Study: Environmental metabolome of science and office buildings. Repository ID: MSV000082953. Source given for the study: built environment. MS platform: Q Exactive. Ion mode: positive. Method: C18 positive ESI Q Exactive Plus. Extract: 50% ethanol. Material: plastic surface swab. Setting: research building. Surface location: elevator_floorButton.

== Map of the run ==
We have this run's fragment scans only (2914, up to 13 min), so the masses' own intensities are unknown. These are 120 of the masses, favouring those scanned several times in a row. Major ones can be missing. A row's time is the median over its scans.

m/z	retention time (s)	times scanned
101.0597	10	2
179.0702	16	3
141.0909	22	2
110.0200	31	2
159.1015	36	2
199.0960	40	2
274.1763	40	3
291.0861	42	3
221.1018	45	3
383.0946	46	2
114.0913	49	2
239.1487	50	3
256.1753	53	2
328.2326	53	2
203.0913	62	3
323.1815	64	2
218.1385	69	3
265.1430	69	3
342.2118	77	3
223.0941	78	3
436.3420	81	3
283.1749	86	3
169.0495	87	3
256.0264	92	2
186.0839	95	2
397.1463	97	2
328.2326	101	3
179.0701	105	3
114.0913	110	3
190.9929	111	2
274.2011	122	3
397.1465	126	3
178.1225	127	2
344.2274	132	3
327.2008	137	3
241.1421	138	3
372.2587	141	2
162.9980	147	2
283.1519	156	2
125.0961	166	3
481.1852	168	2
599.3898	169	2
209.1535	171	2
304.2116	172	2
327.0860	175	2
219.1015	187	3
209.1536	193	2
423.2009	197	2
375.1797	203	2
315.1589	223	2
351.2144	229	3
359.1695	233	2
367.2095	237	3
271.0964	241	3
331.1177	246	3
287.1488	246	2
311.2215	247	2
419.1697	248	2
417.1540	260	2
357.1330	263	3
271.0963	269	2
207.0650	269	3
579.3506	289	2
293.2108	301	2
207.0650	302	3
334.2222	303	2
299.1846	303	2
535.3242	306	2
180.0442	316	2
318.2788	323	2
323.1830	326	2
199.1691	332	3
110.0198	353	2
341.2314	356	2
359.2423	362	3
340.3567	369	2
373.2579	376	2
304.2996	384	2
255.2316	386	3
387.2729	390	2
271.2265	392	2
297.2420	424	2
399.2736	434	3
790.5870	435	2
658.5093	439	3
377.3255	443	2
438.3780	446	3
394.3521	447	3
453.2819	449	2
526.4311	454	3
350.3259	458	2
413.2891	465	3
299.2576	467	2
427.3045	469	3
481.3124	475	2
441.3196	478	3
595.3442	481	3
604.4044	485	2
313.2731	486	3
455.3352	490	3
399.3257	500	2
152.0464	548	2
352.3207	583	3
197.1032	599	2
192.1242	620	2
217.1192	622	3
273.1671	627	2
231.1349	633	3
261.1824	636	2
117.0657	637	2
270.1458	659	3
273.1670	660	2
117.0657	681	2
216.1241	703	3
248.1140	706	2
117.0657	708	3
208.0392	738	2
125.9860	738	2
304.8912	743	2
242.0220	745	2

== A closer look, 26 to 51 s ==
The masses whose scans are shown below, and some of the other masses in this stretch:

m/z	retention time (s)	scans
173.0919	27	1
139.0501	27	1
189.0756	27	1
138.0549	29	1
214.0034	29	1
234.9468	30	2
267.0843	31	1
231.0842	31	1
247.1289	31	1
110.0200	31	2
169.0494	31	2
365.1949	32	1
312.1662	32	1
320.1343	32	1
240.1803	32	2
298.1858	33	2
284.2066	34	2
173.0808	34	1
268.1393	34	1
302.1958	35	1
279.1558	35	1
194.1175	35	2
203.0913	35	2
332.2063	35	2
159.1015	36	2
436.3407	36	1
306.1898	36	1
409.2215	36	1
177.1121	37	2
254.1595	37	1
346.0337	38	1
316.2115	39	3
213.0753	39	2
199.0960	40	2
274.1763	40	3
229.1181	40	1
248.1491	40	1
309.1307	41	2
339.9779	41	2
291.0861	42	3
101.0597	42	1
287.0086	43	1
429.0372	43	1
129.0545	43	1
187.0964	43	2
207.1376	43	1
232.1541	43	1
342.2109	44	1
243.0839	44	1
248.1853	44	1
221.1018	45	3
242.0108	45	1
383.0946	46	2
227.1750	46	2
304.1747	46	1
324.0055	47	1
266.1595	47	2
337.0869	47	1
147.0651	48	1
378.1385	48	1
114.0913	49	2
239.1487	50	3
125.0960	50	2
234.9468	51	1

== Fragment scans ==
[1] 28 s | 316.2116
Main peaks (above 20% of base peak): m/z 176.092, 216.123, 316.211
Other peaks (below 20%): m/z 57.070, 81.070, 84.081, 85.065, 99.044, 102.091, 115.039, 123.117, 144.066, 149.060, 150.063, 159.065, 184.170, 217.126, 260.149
Tentatively COC(=O)CCC(=O)OCCN1C(C)(C)CC(O)CC1(C)C (C16H29NO5, [M+H]+).
Possible structures for C16H29NO5 [M+H]+ (probability): COC(=O)CCC(=O)OCCN1C(C)(C)CC(O)CC1(C)C: 0.64 | C=C(CC(=O)OC)OOCCN1C(C)(C)CC(O)CC1(C)C: 0.06 | COC(=O)CCC(=O)OCCN1C(C)(C)CCC(O)C1(C)C: 0.03 | none of these: 0.27
Peak assignments: 316.211: precursor | 216.123: C10H18NO4+ | 176.092: C7H14NO4+ | 159.065: C7H11O4+ | 149.060: C9H9O2+ | 123.117: C9H15+ | 115.039: C5H7O3+ | 102.091: C5H12NO+ | 85.065: C5H9O+ | 84.081: C5H10N+

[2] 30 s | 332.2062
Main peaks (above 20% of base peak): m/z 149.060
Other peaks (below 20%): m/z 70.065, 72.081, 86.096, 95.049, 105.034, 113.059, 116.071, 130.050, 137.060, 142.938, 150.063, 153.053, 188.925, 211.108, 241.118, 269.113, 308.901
Tentative composition C16H30NO6+. The call may need more than this one scan.
Peak assignments: 149.060: C9H9O2+ | 113.059: C6H9O2+ | 105.034: C7H5O+ | 95.049: C6H7O+

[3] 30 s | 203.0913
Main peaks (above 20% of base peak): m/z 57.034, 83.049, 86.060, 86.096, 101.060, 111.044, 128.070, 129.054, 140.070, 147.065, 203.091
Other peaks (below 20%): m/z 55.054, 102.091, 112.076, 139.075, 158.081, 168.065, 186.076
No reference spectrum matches. Formula: undetermined. Losses from the precursor: CH2O2 + H2O to 139.075, C6H10O4 to 57.034. Small ions: 158.081 C7H12NO3+, 147.065 C6H11O4+, 140.070 C7H10NO2+, 139.075 C8H11O2+, 129.054 C6H9O3+, 128.070 C6H10NO2+, 112.076 C6H10NO+, 111.044 C6H7O2+, 101.060 C5H9O2+, 86.060 C4H8NO+, 83.049 C5H7O+, 57.034 C3H5O+, 55.054 C4H7+.

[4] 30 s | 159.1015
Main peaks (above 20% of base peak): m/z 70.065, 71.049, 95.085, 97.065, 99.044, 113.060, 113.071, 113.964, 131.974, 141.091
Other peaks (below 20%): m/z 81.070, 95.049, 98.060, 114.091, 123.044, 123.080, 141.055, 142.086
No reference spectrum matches. Formula: undetermined. Losses from the precursor: H2O to 141.091, 2 H2O to 123.080, C2H6O to 113.060, CH2O2 + H2O to 95.085. Small ions: 141.091 C8H13O2+, 114.091 C6H12NO+, 113.071 C5H9N2O+, 113.060 C6H9O2+, 99.044 C5H7O2+, 98.060 C5H8NO+, 97.065 C6H9O+, 95.085 C7H11+, 81.070 C6H9+, 71.049 C4H7O+.

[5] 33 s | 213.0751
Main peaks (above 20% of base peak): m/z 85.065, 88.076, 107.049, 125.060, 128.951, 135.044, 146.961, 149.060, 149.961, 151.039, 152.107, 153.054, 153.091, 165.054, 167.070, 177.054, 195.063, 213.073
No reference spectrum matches. Formula: undetermined. Losses from the precursor: 2 H2O to 177.054, CH2O2 to 167.070, C2H4O2 to 153.054, CH2O2 + H2O to 149.060. Small ions: 153.054 C8H9O3+, 125.060 C7H9O2+, 107.049 C7H7O+, 85.065 C5H9O+.

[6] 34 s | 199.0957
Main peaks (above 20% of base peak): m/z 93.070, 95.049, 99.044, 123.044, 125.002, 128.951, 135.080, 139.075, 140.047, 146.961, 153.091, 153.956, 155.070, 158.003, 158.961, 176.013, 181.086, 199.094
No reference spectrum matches. Formula: undetermined. Losses from the precursor: H2O to 181.086, CH2O2 to 153.091, C2H4O2 to 139.075, CH2O2 + H2O to 135.080. Small ions: 155.070 C8H11O3+, 153.091 C9H13O2+, 139.075 C8H11O2+, 135.080 C9H11O+, 123.044 C7H7O2+, 99.044 C5H7O2+, 95.049 C6H7O+, 93.070 C7H9+.

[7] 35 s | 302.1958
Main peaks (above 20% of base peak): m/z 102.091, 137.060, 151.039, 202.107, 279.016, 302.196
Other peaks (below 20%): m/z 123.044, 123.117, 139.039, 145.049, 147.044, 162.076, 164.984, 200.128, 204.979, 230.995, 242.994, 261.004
Tentative composition C15H28NO5+.
Possible structures for C15H27NO5 [M+H]+ (probability): CC1(C)CC(O)CC(C)(C)N1C(CCCC(=O)O)C(=O)O (in silico): 0.15 | none of these: 0.85
Peak assignments: 302.196: precursor | 202.107: C9H16NO4+ | 200.128: C10H18NO3+ | 162.076: C6H12NO4+ | 151.039: C8H7O3+ | 147.044: C9H7O2+ | 145.049: C6H9O4+ | 139.039: C7H7O3+ | 137.060: C8H9O2+ | 123.117: C9H15+ | 123.044: C7H7O2+ | 102.091: C5H12NO+

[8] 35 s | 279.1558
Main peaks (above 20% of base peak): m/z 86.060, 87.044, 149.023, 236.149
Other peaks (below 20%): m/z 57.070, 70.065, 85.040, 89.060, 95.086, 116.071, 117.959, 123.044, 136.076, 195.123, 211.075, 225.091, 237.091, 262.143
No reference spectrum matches. Formula: undetermined. Small ions: 116.071 C5H10NO2+, 95.086 C7H11+, 89.060 C4H9O2+, 87.044 C4H7O2+, 86.060 C4H8NO+, 85.040 C3H5N2O+, 70.065 C4H8N+, 57.070 C4H9+. Possible markers: 89.060 (polyethylene glycol unit).

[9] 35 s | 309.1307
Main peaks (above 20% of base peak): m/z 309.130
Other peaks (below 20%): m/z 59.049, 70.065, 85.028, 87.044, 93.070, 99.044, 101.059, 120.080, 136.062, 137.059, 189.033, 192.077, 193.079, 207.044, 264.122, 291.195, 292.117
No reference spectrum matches. Formula: undetermined. Small ions: 136.062 C5H6N5+, 120.080 C8H10N+, 101.059 C5H9O2+, 99.044 C5H7O2+, 93.070 C7H9+, 87.044 C4H7O2+, 85.028 C4H5O2+, 70.065 C4H8N+, 59.049 C3H7O+. Possible markers: 136.062 (protonated adenine), 70.065 (proline immonium).

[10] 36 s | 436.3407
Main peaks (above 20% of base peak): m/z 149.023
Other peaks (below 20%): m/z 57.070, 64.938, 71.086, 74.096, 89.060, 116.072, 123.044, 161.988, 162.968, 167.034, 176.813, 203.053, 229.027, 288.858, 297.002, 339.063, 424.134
Ion C26H46NO4+, likely [M+NH4]+ of C26H42O4; structure open.
Possible structures for C26H42O4 [M+NH4]+ (probability): Dinonyl phthalate, CCCCCCCCCOC(=O)c1ccccc1C(=O)OCCCCCCCCC: 0.11 | Octyl decyl phthalate, CCCCCCCCCCOC(=O)c1ccccc1C(=O)OCCCCCCCC: 0.05 | 1-O-heptyl 2-O-undecyl benzene-1,2-dicarboxylate, CCCCCCCCCCCOC(=O)c1ccccc1C(=O)OCCCCCCC: 0.04 | bis(2-ethylheptyl) benzene-1,2-dicarboxylate, CCCCCC(CC)COC(=O)c1ccccc1C(=O)OCC(CC)CCCCC: 0.03 | none of these: 0.77
Peak assignments: 167.034: C8H7O4+ | 149.023: C8H5O3+ | 71.086: C5H11+ | 57.070: C4H9+

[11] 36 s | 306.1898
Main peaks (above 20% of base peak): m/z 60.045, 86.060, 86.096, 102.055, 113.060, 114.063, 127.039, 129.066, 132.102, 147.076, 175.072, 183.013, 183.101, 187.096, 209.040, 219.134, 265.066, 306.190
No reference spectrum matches. Formula: undetermined. Small ions: 132.102 C6H14NO2+, 129.066 C5H9N2O2+, 113.060 C6H9O2+, 102.055 C4H8NO2+, 86.096 C5H12N+, 86.060 C4H8NO+, 60.045 C2H6NO+. Possible markers: 86.096 (leucine or isoleucine immonium).

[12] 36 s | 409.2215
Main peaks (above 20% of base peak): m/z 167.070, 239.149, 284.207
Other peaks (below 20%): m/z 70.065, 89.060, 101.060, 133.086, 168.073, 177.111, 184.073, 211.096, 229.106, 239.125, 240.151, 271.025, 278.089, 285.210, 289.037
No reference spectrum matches. Formula: undetermined. Small ions: 133.086 C6H13O3+, 89.060 C4H9O2+, 70.065 C4H8N+.

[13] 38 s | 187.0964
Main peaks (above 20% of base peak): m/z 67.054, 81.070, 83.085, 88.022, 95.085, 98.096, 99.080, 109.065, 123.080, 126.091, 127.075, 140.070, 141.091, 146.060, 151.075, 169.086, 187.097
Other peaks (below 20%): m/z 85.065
Ion C9H15O4+, likely [M+H]+ of C9H14O4; structure open.
Peak assignments: 187.097: precursor | 169.086: C9H13O3+ (loss of H2O) | 151.075: C9H11O2+ (loss of 2 H2O) | 141.091: C8H13O2+ (loss of CH2O2) | 127.075: C7H11O2+ (loss of C2H4O2) | 123.080: C8H11O+ (loss of CH2O2 + H2O) | 109.065: C7H9O+ (loss of C2H6O3) | 99.080: C6H11O+ (loss of C3H4O3) | 95.085: C7H11+ (loss of C2H4O4) | 85.065: C5H9O+ | 83.085: C6H11+ | 81.070: C6H9+ | 67.054: C5H7+

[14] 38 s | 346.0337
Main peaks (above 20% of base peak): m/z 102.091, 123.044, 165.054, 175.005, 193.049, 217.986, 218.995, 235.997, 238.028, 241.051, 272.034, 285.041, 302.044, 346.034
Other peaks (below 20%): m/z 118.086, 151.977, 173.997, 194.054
Reads as metal adduct ion.

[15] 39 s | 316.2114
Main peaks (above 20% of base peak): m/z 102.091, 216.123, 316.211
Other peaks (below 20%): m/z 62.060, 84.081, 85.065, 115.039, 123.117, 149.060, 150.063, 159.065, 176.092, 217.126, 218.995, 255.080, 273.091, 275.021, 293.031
Tentatively COC(=O)CCC(=O)OCCN1C(C)(C)CC(O)CC1(C)C (C16H29NO5, [M+H]+). Class: Fatty Acyls.
Possible structures for C16H29NO5 [M+H]+ (probability): COC(=O)CCC(=O)OCCN1C(C)(C)CC(O)CC1(C)C: 0.60 | C=C(CC(=O)OC)OOCCN1C(C)(C)CC(O)CC1(C)C: 0.07 | COC(=O)CCC(=O)OCCN1C(C)(C)CCC(O)C1(C)C: 0.05 | none of these: 0.28
Peak assignments: 316.211: precursor | 216.123: C10H18NO4+ | 176.092: C7H14NO4+ | 159.065: C7H11O4+ | 149.060: C9H9O2+ | 123.117: C9H15+ | 115.039: C5H7O3+ | 102.091: C5H12NO+ | 85.065: C5H9O+ | 84.081: C5H10N+ | 62.060: C2H8NO+

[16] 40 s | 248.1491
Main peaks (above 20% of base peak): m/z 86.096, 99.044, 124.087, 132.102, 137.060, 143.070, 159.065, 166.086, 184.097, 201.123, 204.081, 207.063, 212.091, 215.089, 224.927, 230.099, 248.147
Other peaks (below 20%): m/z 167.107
Tentative composition C11H22NO5+. This ion alone may not settle the call.
Peak assignments: 248.147: precursor | 184.097: C9H14NO3+ | 167.107: C10H15O2+ | 166.086: C9H12NO2+ | 159.065: C7H11O4+ (loss of C4H11NO) | 143.070: C7H11O3+ | 137.060: C8H9O2+ | 132.102: C6H14NO2+ | 99.044: C5H7O2+ | 86.096: C5H12N+

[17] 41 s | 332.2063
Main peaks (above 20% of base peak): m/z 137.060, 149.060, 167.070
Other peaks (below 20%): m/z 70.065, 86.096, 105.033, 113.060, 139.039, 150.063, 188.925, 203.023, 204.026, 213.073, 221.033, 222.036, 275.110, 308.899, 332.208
Ion C16H30NO6+, likely [M+NH4]+ of C16H26O6; structure open. This scan alone may not settle the call.
Peak assignments: 332.208: precursor | 167.070: C9H11O3+ | 149.060: C9H9O2+ | 139.039: C7H7O3+ | 137.060: C8H9O2+ | 113.060: C6H9O2+ | 105.033: C7H5O+

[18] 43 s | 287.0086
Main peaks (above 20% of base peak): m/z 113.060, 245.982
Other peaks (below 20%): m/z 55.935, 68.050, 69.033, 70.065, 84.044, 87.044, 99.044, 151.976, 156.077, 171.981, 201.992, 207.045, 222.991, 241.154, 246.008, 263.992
Likely iron adduct ion: FeC6H16N2O5Cl+.

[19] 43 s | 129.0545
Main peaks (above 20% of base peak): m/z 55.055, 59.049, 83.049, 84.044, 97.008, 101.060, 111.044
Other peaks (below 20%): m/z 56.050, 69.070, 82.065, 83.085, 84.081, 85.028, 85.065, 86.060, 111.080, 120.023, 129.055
The ion is C6H9O3+.
Peak assignments: 129.055: precursor | 111.044: C6H7O2+ (loss of H2O) | 101.060: C5H9O2+ (loss of CO) | 85.065: C5H9O+ (loss of CO2) | 85.028: C4H5O2+ (loss of C2H4O) | 83.049: C5H7O+ (loss of CH2O2) | 59.049: C3H7O+ (loss of C3H2O2) | 55.055: C4H7+ (loss of C2H2O3)

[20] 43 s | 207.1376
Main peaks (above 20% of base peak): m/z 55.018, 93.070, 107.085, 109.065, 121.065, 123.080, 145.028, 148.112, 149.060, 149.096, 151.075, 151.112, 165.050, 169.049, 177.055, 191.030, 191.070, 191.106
Ion C13H19O2+, likely [M+H]+ of C13H18O2; structure open. This scan alone may not settle the call.
Peak assignments: 191.106: C12H15O2+ (loss of CH4) | 151.112: C10H15O+ (loss of C3H4O) | 151.075: C9H11O2+ (loss of C4H8) | 149.096: C10H13O+ (loss of C3H6O) | 149.060: C9H9O2+ (loss of C4H10) | 123.080: C8H11O+ (loss of C5H8O) | 121.065: C8H9O+ (loss of C5H10O) | 109.065: C7H9O+ (loss of C6H10O) | 107.085: C8H11+ | 93.070: C7H9+ | 55.018: C3H3O+

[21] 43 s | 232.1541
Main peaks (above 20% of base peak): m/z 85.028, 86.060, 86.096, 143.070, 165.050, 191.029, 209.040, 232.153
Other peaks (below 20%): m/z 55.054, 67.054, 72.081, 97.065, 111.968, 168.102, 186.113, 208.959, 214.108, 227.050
The ion is C11H22NO4+. This scan alone may not settle the call.
Peak assignments: 232.153: precursor | 186.113: C9H16NO3+ (loss of C2H6O) | 168.102: C9H14NO2+ | 143.070: C7H11O3+ (loss of C4H11NO) | 97.065: C6H9O+ | 86.096: C5H12N+ | 86.060: C4H8NO+ | 85.028: C4H5O2+ | 72.081: C4H10N+ | 67.054: C5H7+ | 55.054: C4H7+

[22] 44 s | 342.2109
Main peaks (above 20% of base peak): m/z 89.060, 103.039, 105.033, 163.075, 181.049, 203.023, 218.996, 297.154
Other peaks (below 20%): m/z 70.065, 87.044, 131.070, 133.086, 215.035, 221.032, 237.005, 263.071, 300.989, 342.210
Ion C14H32NO8+, likely [M+NH4]+ of C14H28O8; structure open. This scan alone may not settle the call.
Peak assignments: 342.210: precursor | 297.154: C12H25O8+ (loss of C2H7N) | 181.049: C9H9O4+ | 163.075: C10H11O2+ | 133.086: C6H13O3+ | 131.070: C6H11O3+ | 105.033: C7H5O+ | 103.039: C4H7O3+ | 89.060: C4H9O2+ | 87.044: C4H7O2+

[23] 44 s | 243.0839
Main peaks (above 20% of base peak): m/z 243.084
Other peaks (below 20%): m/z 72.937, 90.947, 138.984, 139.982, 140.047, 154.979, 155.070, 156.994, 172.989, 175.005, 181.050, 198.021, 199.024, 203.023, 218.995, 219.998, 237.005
The ion is C9H16NaO6+. This ion alone may not settle the call.

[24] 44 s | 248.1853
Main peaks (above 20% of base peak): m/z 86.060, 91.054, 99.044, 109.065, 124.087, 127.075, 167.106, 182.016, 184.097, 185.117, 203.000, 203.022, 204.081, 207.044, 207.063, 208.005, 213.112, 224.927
Tentative composition C12H26NO4+.

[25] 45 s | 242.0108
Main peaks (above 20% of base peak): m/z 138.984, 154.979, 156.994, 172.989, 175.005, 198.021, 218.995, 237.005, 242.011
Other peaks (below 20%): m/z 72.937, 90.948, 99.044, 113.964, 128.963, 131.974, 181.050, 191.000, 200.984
Likely iron adduct ion: FeC8H12NO4+.

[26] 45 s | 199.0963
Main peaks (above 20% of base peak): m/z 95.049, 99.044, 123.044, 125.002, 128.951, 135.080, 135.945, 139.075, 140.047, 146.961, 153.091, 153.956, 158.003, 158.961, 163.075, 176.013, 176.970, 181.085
Ion C10H15O4+, likely [M+H]+ of C10H14O4; structure open. Much of the strong signal is not assigned to this ion.

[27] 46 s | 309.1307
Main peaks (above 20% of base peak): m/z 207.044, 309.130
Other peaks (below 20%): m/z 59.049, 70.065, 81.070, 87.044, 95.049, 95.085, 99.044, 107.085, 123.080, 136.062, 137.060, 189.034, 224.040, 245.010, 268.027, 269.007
The ion is C14H22NaO6+. This ion alone may not settle the call.

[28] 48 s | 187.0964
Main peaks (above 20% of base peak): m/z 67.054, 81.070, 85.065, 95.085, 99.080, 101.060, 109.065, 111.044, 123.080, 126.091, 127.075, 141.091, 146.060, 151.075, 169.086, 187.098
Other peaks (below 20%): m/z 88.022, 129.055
Ion C9H15O4+, likely [M+H]+ of C9H14O4; structure open.
Peak assignments: 187.098: precursor | 169.086: C9H13O3+ (loss of H2O) | 151.075: C9H11O2+ (loss of 2 H2O) | 141.091: C8H13O2+ (loss of CH2O2) | 129.055: C6H9O3+ (loss of C3H6O) | 127.075: C7H11O2+ (loss of C2H4O2) | 123.080: C8H11O+ (loss of CH2O2 + H2O) | 111.044: C6H7O2+ (loss of C3H8O2) | 109.065: C7H9O+ (loss of C2H6O3) | 101.060: C5H9O2+ (loss of C4H6O2) | 99.080: C6H11O+ (loss of C3H4O3) | 95.085: C7H11+ (loss of C2H4O4) | 85.065: C5H9O+ | 81.070: C6H9+ | 67.054: C5H7+

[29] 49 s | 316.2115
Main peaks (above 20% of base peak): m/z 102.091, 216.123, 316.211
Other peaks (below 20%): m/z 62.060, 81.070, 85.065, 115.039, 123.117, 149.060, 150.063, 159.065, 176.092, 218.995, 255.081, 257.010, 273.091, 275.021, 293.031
Tentatively COC(=O)CCC(=O)OCCN1C(C)(C)CC(O)CC1(C)C (C16H29NO5, [M+H]+).
Possible structures for C16H29NO5 [M+H]+ (probability): COC(=O)CCC(=O)OCCN1C(C)(C)CC(O)CC1(C)C: 0.59 | C=C(CC(=O)OC)OOCCN1C(C)(C)CC(O)CC1(C)C: 0.07 | COC(=O)CCC(=O)OCCN1C(C)(C)CCC(O)C1(C)C: 0.05 | none of these: 0.29
Peak assignments: 316.211: precursor | 216.123: C10H18NO4+ | 176.092: C7H14NO4+ | 159.065: C7H11O4+ | 149.060: C9H9O2+ | 123.117: C9H15+ | 115.039: C5H7O3+ | 102.091: C5H12NO+ | 85.065: C5H9O+ | 81.070: C6H9+ | 62.060: C2H8NO+

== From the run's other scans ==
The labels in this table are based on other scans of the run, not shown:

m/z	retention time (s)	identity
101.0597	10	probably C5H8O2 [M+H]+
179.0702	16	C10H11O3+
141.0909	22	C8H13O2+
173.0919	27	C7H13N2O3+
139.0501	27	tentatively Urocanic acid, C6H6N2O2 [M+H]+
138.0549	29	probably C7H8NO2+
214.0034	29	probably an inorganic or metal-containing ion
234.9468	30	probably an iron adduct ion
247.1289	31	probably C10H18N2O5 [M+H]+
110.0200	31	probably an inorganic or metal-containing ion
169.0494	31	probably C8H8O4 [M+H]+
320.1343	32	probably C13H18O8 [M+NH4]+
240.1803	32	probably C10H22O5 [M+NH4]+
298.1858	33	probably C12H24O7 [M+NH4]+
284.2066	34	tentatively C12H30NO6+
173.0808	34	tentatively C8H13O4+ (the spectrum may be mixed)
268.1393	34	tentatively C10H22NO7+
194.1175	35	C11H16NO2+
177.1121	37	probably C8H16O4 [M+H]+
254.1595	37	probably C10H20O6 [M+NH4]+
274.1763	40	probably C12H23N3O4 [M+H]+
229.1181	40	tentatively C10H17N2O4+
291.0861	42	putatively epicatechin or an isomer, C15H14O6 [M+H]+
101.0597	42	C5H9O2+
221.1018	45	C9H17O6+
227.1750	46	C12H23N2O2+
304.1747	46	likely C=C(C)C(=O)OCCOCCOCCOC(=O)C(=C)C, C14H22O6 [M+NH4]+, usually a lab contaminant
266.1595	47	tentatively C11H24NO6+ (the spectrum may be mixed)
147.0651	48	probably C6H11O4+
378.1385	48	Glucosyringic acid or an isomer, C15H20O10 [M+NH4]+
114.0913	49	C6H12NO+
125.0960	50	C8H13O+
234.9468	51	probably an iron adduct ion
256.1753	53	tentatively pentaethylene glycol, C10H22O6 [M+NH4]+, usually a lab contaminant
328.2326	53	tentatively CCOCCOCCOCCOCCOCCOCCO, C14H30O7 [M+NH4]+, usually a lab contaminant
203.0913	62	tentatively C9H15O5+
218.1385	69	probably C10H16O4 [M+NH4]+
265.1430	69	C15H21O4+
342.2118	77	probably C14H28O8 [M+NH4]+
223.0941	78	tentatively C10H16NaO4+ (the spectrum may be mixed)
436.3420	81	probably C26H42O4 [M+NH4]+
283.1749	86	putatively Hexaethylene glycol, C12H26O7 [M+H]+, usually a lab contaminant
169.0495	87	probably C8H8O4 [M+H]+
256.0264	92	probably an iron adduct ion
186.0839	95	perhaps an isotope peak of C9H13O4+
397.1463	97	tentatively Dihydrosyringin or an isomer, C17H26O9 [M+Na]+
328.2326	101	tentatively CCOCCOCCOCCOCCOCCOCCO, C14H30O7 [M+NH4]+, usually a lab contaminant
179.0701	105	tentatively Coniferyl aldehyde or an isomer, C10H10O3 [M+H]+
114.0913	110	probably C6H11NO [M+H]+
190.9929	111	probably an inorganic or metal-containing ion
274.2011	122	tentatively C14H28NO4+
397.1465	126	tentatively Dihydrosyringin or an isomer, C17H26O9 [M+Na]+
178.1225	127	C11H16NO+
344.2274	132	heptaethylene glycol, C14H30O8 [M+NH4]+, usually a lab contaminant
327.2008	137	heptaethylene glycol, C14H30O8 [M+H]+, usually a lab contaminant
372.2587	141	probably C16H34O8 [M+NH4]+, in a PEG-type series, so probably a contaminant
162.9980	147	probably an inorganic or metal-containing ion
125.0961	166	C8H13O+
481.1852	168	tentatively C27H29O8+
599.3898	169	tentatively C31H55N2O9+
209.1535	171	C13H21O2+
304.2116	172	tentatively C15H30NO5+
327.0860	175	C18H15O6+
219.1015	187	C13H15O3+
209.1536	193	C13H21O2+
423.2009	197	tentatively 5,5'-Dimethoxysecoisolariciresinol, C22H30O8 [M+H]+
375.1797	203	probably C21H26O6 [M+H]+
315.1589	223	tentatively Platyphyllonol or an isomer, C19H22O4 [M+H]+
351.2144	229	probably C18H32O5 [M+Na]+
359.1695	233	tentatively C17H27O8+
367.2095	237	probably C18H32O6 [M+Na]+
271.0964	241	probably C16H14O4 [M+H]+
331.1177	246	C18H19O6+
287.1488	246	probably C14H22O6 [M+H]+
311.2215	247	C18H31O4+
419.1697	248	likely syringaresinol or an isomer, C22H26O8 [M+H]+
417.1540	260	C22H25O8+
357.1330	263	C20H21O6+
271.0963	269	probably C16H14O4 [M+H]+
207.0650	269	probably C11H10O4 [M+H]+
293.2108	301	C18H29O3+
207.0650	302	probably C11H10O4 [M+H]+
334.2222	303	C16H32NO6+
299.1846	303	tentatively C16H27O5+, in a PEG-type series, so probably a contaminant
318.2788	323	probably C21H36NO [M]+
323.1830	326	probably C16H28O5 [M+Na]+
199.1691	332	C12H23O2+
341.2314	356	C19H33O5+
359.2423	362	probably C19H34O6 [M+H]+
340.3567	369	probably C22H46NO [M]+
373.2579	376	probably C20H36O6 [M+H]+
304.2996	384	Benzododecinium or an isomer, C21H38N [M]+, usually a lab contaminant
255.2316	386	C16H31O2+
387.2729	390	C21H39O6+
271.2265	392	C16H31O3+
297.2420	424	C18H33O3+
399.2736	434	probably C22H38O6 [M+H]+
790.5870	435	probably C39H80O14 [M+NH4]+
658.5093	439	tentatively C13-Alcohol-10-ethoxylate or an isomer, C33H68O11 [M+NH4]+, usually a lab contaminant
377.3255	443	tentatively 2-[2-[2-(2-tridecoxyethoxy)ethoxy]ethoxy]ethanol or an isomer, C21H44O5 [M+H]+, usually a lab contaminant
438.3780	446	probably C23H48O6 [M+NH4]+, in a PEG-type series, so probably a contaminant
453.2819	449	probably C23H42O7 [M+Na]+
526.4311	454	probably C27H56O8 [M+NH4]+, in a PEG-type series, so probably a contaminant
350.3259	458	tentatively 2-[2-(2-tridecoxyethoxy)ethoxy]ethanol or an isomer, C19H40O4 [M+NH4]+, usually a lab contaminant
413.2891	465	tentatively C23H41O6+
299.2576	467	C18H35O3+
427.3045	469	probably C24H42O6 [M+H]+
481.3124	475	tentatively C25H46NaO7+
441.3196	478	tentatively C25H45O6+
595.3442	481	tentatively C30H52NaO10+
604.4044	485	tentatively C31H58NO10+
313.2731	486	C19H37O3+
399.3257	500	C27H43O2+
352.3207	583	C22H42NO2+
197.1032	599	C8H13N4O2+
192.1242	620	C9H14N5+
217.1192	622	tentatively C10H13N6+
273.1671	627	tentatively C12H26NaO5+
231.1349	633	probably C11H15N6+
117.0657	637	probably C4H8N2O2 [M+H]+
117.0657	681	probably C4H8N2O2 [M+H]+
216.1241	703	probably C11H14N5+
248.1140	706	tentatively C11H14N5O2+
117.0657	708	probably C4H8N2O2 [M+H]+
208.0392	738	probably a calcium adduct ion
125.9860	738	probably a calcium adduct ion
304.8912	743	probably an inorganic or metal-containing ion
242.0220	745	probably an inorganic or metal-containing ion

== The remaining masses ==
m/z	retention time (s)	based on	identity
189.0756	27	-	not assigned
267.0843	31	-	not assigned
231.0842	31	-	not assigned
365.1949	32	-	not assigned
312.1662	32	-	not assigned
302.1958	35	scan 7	tentatively C15H28NO5+
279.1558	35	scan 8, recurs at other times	not assigned (perhaps background, or a peak's tail)
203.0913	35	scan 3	not assigned
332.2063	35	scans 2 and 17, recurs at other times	probably C16H26O6 [M+NH4]+ (perhaps background, or a peak's tail)
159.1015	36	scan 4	not assigned
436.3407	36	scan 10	probably C26H42O4 [M+NH4]+
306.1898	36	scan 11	not assigned
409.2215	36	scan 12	not assigned
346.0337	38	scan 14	probably a metal adduct ion
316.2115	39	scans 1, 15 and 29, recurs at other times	tentatively COC(=O)CCC(=O)OCCN1C(C)(C)CC(O)CC1(C)C, C16H29NO5 [M+H]+, usually a lab contaminant (perhaps background, or a peak's tail)
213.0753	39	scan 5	not assigned
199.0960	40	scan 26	probably C10H14O4 [M+H]+ (the spectrum may be mixed)
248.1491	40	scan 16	tentatively C11H22NO5+
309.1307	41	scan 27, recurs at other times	probably C14H22NaO6+ (perhaps background, or a peak's tail)
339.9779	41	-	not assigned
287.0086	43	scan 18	probably an iron adduct ion
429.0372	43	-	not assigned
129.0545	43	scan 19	C6H9O3+
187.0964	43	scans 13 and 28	probably C9H14O4 [M+H]+
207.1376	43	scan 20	probably C13H18O2 [M+H]+
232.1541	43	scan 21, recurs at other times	probably C11H22NO4+ (perhaps background, or a peak's tail)
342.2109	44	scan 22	probably C14H28O8 [M+NH4]+
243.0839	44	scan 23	probably C9H16NaO6+
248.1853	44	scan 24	tentatively C12H26NO4+
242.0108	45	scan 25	probably an iron adduct ion
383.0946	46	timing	probably [M+Na]+ of the molecule that gives 378.1385 (Glucosyringic acid or an isomer)
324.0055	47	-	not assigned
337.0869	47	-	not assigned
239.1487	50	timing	probably [M+H]+ of the molecule that gives 256.1753 (tentatively pentaethylene glycol), usually a lab contaminant
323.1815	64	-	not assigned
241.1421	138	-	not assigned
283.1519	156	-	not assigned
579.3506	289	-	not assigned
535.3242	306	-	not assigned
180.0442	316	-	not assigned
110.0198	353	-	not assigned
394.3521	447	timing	probably [M+NH4]+ of the molecule that gives 377.3255 (C21H44O5), usually a lab contaminant
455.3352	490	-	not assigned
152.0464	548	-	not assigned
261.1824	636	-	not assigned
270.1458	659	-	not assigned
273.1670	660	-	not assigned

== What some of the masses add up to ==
- At 48 s, 2 masses probably come from one molecule, Glucosyringic acid or an isomer (C15H20O10): 378.1385 [M+NH4]+ and 383.0946 [M+Na]+.
- At 53 s, 2 masses probably come from one molecule, tentatively pentaethylene glycol (C10H22O6), usually a lab contaminant: 256.1753 [M+NH4]+ and 239.1487 [M+H]+.
- At 443 s, 2 masses probably come from one molecule, tentatively 2-[2-[2-(2-tridecoxyethoxy)ethoxy]ethoxy]ethanol or an isomer (C21H44O5), usually a lab contaminant: 377.3255 [M+H]+ and 394.3521 [M+NH4]+.